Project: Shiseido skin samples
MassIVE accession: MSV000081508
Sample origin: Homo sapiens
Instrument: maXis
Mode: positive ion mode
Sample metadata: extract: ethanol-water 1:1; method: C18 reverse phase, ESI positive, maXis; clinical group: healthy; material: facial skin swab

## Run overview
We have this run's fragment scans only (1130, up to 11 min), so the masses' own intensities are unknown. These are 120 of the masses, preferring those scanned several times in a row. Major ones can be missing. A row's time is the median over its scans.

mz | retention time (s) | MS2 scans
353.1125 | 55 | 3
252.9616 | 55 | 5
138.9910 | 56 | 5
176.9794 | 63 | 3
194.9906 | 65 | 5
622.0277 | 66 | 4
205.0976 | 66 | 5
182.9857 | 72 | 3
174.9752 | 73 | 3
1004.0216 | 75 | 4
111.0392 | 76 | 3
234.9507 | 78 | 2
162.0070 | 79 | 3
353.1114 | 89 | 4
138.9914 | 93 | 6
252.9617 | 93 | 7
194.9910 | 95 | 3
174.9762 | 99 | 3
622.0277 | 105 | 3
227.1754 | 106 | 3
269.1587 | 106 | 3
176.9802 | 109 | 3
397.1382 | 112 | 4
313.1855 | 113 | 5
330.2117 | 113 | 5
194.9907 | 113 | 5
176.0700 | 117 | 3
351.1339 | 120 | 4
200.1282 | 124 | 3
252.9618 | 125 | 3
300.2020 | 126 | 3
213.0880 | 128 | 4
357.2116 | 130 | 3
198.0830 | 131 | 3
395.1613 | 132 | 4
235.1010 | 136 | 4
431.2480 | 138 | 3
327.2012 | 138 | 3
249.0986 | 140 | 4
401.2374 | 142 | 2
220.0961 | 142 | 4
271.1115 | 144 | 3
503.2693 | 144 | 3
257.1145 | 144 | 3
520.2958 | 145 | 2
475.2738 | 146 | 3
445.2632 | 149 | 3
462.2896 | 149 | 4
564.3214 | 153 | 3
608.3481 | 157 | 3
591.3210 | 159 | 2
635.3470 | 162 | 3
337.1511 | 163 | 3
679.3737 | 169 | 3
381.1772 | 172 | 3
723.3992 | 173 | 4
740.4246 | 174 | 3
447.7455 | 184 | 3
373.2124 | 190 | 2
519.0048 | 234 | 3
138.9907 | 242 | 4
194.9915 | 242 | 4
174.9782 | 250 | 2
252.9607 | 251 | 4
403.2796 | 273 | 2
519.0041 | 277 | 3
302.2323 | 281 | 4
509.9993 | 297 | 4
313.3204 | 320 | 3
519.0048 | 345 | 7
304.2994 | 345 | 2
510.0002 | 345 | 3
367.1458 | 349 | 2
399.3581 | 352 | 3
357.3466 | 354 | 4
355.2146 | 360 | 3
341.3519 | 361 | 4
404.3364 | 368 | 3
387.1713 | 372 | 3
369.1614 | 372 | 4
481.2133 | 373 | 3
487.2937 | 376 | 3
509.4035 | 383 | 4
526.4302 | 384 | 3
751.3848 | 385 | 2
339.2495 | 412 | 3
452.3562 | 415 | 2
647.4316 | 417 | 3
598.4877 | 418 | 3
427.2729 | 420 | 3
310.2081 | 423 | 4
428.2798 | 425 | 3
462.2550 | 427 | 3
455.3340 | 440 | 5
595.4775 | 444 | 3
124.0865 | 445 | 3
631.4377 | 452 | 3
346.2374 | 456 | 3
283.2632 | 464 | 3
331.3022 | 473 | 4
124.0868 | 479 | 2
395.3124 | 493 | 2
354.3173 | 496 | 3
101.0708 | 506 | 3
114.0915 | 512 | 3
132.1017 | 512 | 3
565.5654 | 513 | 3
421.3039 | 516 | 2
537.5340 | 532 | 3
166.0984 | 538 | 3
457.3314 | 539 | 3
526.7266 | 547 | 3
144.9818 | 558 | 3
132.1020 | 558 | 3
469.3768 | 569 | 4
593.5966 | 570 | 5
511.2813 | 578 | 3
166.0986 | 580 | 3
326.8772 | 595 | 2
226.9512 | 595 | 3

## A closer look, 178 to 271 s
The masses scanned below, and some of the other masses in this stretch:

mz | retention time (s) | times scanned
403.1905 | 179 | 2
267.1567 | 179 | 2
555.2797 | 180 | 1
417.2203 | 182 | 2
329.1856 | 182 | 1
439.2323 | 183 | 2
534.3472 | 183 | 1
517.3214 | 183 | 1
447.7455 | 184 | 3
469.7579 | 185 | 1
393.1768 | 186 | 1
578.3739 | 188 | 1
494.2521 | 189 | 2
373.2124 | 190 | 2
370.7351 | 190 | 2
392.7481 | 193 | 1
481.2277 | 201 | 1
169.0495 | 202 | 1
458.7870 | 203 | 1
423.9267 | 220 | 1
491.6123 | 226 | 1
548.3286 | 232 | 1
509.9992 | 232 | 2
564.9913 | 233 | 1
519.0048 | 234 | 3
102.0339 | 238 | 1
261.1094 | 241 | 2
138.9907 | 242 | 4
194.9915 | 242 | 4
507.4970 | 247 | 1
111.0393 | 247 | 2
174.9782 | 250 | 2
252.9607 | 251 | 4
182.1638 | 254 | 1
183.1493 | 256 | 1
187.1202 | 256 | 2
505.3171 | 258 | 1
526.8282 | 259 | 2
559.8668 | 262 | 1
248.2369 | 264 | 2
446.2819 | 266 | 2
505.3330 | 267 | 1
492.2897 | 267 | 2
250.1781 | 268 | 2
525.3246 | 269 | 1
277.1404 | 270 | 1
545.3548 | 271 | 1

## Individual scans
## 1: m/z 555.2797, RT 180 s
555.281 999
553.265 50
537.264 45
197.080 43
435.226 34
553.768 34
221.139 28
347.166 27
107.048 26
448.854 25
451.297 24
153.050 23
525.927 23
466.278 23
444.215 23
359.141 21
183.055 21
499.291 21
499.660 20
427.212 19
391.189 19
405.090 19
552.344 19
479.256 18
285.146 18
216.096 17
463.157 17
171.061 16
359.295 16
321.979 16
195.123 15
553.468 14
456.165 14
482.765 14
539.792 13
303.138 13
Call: Ion formula probably C23H48KO12+. This ion alone may not settle the call.

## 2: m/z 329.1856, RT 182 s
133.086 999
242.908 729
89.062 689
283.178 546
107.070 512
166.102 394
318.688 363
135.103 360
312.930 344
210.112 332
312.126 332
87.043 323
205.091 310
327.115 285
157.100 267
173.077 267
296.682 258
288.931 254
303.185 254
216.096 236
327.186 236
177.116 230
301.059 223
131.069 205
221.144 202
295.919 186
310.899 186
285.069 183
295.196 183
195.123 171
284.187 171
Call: Ion formula probably C19H25N2O3+. This scan alone may not settle the call. Much of the strong signal is not assigned to this ion.

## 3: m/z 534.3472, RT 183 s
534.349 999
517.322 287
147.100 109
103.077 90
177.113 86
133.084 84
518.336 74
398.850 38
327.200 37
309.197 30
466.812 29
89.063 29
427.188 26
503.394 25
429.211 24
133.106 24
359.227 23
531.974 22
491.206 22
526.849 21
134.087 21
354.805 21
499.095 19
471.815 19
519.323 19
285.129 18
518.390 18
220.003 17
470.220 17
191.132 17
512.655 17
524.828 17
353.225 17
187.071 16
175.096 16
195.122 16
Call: [M+NH4]+ of C23H48O12, probably COCCOCCOCCOCCOCCOCCOCCOCCOCCOCCOCCO.
Peak assignments:
- m/z 103.077 C5H11O2+ (piece *CCOCCOC)
- m/z 147.100 C7H15O3+ (piece *CCOCCOCCOC)
- m/z 175.096 C8H15O4+
- m/z 177.113 C8H17O4+
- m/z 195.122 C8H19O5+ (piece *OCCOCCOCCOCCO)
- m/z 327.200 C14H31O8+ (piece *OCCOCCOCCOCCOCCOCCOCCO)
- m/z 517.322 C23H49O12+ (NH3 lost)
- m/z 534.349 precursor
Candidates for C23H48O12 [M+NH4]+, with the chance of each:
- COCCOCCOCCOCCOCCOCCOCCOCCOCCOCCOCCO: 0.72
- other: 0.28

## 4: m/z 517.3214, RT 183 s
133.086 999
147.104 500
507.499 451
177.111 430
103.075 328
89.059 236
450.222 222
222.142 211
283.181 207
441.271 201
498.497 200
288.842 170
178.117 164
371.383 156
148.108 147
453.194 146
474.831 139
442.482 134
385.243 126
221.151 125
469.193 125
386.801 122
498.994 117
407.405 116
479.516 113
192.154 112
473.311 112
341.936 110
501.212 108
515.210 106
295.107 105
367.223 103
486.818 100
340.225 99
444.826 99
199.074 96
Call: Elutes with scan 3, and the two masses fit one molecule, C23H48O12, as [M+NH4]+ there and [M+H]+ here. So this ion is probably C23H49O12+.

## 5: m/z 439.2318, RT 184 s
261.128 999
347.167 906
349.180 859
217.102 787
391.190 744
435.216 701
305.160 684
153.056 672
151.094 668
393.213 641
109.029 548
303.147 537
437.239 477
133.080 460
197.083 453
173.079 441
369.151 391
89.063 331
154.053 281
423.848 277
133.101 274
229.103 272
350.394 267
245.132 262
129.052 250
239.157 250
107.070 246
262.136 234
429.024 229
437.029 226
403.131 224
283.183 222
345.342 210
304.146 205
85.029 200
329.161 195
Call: By mass alone: 107.070 C4H11O3+, 85.029 C4H5O2+.

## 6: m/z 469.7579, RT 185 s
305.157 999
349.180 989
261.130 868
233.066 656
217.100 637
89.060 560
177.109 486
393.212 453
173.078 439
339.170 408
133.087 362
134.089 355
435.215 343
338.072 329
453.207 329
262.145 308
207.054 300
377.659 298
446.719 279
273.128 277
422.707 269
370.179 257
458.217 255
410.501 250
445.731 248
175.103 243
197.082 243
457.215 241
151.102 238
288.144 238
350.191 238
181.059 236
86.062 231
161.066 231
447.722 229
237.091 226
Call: By mass alone: 89.060 C4H9O2+, 86.062 C4H8NO+. Possible markers: 89.060 (polyethylene glycol unit).

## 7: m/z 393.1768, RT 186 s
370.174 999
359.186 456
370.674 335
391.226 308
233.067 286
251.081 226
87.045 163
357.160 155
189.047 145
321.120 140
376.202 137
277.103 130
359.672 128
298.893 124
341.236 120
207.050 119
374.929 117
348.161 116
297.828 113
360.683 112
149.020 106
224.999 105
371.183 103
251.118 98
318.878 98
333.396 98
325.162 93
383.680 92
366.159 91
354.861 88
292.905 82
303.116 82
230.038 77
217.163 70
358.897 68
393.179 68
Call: Precursor loses H2S to 359.186. By mass alone: 87.045 C4H7O2+.

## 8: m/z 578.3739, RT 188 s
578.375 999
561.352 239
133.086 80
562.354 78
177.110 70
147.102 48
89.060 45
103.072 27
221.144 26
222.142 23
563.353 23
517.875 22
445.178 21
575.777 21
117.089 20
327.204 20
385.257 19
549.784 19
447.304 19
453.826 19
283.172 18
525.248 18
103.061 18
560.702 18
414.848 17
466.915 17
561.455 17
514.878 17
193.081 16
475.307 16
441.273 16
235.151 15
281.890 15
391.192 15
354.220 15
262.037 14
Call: Ion formula probably C25H56NO13+.
Peak assignments:
- m/z 89.060 C4H9O2+
- m/z 133.086 C6H13O3+
- m/z 147.102 C7H15O3+
- m/z 177.110 C8H17O4+
- m/z 235.151 C18H19+
- m/z 327.204 C14H31O8+
- m/z 561.352 C25H53O13+ (NH3 lost)
- m/z 578.375 precursor
Candidates for C25H52O13 [M+NH4]+, with the chance of each:
- COCCOCCOCCOCCOCCOCCOCCOCCOCCOCCOCCOCCO: 0.38
- OCCOCCOCCOCCOCCOCCCOCCOCCOCCOCCOCCOCCO (in silico): 0.08
- CC(O)COCCOCCOCCOCCOCCOCCOCCOCCOCCOCCOCCO: 0.04
- other: 0.50

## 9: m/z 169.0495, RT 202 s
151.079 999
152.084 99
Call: Ion formula probably C8H9O4+.

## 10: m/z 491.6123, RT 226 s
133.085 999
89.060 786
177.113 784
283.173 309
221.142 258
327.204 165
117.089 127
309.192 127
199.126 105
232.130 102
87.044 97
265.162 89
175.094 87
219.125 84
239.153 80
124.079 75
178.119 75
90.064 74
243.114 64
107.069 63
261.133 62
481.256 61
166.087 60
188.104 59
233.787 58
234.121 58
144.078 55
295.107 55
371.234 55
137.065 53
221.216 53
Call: By mass alone: 107.069 C4H11O3+, 89.060 C4H9O2+, 87.044 C4H7O2+. Possible markers: 89.060 (polyethylene glycol unit).

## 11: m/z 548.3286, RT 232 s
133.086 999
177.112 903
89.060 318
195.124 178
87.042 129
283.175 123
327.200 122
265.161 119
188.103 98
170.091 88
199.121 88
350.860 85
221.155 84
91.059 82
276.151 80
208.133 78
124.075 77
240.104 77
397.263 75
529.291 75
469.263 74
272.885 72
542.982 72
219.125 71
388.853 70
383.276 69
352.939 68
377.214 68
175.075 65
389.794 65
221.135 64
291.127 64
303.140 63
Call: Ion formula probably C23H50NO13+.
Peak assignments:
- m/z 89.060 C4H9O2+
- m/z 133.086 C6H13O3+
- m/z 175.075 C11H11O2+
- m/z 177.112 C8H17O4+
- m/z 195.124 C8H19O5+
- m/z 208.133 C12H18NO2+
- m/z 219.125 C10H19O5+
- m/z 221.135 C17H17+
- m/z 221.155 C14H21O2+
- m/z 240.104 C15H14NO2+
- m/z 265.161 C19H21O+
- m/z 283.175 C12H27O7+
- m/z 327.200 C14H31O8+
- m/z 383.276 C22H39O5+
- m/z 397.263 C22H37O6+
- m/z 469.263 C21H41O11+
Candidates for C23H46O13 [M+NH4]+, with the chance of each:
- O=C(O)CCOCCOCCOCCOCCOCCOCCOCCOCCOCCOCCO: 0.38
- other: 0.62

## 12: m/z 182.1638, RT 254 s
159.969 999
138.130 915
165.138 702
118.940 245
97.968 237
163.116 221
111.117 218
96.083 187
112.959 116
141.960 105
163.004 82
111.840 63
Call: Ion formula probably C10H20N3+. This ion alone may not settle the call.
Peak assignments:
- m/z 96.083 C6H10N+ (C4H10N2 lost)
- m/z 111.117 C8H15+ (C2H5N3 lost)
- m/z 138.130 C9H16N+ (CH4N2 lost)
- m/z 165.138 C10H17N2+ (NH3 lost)

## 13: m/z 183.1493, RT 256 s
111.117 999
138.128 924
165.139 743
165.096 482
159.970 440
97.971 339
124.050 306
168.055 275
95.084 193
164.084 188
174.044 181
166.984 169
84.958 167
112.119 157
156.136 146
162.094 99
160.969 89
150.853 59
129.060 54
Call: Ion formula probably C10H19N2O+.
Peak assignments:
- m/z 95.084 C7H11+ (C3H8N2O lost)
- m/z 111.117 C8H15+ (C2H4N2O lost)
- m/z 138.128 C9H16N+ (CH3NO lost)
- m/z 165.139 C10H17N2+ (H2O lost)

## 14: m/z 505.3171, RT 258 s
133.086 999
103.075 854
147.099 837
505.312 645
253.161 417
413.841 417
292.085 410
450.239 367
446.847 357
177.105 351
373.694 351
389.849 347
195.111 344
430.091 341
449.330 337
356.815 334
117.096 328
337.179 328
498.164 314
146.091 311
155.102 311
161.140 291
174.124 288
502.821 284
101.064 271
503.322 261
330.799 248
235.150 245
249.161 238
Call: By mass alone: 161.140 C6H17N4O+, 146.091 C5H12N3O2+.

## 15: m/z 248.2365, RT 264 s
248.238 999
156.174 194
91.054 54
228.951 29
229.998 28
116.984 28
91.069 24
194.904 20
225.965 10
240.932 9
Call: Ion formula probably C17H30N+. Class: Benzene and substituted derivatives.
Peak assignments:
- m/z 91.054 C7H7+
- m/z 156.174 C10H22N+ (C7H8 lost)
- m/z 248.238 precursor

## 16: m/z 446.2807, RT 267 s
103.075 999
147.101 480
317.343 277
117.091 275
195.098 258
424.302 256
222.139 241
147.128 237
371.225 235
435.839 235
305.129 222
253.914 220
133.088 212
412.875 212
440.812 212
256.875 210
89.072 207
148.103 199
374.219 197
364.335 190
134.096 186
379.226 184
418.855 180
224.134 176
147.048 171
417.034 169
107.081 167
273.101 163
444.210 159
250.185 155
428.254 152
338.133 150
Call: Ranked ion formulas (unconfirmed): C28H36N3O2+ 0.10. By mass alone: 89.072 C3H9N2O+.

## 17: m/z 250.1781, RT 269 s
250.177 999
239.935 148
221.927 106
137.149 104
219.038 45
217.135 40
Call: Ion formula C13H25NNaO2+; adduct and structure open. This ion alone may not settle the call.

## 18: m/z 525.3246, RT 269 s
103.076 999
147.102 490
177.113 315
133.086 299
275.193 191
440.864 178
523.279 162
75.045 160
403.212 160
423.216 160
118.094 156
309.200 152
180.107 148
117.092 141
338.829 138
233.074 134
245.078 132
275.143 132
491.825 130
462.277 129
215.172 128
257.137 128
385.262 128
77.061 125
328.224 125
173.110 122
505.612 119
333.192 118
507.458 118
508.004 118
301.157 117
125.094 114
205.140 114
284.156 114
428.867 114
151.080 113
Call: By mass alone: 77.061 C3H9O2+, 75.045 C3H7O2+.

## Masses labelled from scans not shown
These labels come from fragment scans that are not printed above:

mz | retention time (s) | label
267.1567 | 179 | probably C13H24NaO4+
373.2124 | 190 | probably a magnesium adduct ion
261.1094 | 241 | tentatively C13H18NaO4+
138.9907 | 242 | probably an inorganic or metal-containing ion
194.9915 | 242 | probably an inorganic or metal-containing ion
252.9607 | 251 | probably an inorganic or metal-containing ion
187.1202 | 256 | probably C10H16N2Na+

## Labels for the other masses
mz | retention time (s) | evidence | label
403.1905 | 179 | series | likely an ethoxylated polymer, one of a series with steps of C2H4O
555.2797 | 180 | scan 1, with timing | probably [M+K]+ of the molecule that gives 534.3472 (likely COCCOCCOCCOCCOCCOCCOCCOCCOCCOCCOCCO), usually a lab contaminant
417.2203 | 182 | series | likely an ethoxylated polymer, one of a series with steps of C2H4O
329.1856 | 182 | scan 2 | tentatively C19H25N2O3+ (the spectrum may be mixed)
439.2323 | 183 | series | likely an ethoxylated polymer, one of a series with steps of C2H4O
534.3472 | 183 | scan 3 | likely COCCOCCOCCOCCOCCOCCOCCOCCOCCOCCOCCO, C23H48O12 [M+NH4]+, usually a lab contaminant
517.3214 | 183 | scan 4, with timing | probably [M+H]+ of the molecule that gives 534.3472 (likely COCCOCCOCCOCCOCCOCCOCCOCCOCCOCCOCCO), usually a lab contaminant
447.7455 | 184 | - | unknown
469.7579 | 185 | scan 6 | unknown
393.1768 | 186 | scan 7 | unknown
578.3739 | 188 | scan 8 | tentatively C25H56NO13+
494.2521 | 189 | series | likely an ethoxylated polymer, one of a series with steps of C2H4O
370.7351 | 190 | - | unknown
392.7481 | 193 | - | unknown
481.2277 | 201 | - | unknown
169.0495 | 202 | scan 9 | tentatively C8H9O4+
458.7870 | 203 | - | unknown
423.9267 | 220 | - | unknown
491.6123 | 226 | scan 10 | unknown
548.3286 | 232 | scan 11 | tentatively C23H50NO13+
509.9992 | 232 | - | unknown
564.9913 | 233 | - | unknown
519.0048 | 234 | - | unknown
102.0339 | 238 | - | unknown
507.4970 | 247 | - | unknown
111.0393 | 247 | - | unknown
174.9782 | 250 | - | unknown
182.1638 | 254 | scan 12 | tentatively C10H20N3+
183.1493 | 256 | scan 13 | tentatively C10H19N2O+
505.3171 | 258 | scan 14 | unknown
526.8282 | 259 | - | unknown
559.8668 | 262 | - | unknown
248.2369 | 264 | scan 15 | tentatively C17H30N+
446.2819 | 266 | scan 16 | unknown
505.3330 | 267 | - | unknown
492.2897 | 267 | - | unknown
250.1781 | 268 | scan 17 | probably C13H25NNaO2+
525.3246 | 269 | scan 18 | unknown
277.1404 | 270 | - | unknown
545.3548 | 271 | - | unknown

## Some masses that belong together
- At 183 s, 3 masses probably come from one molecule, likely COCCOCCOCCOCCOCCOCCOCCOCCOCCOCCOCCO (C23H48O12), usually a lab contaminant: 534.3472 [M+NH4]+, 517.3214 [M+H]+ and 555.2797 [M+K]+.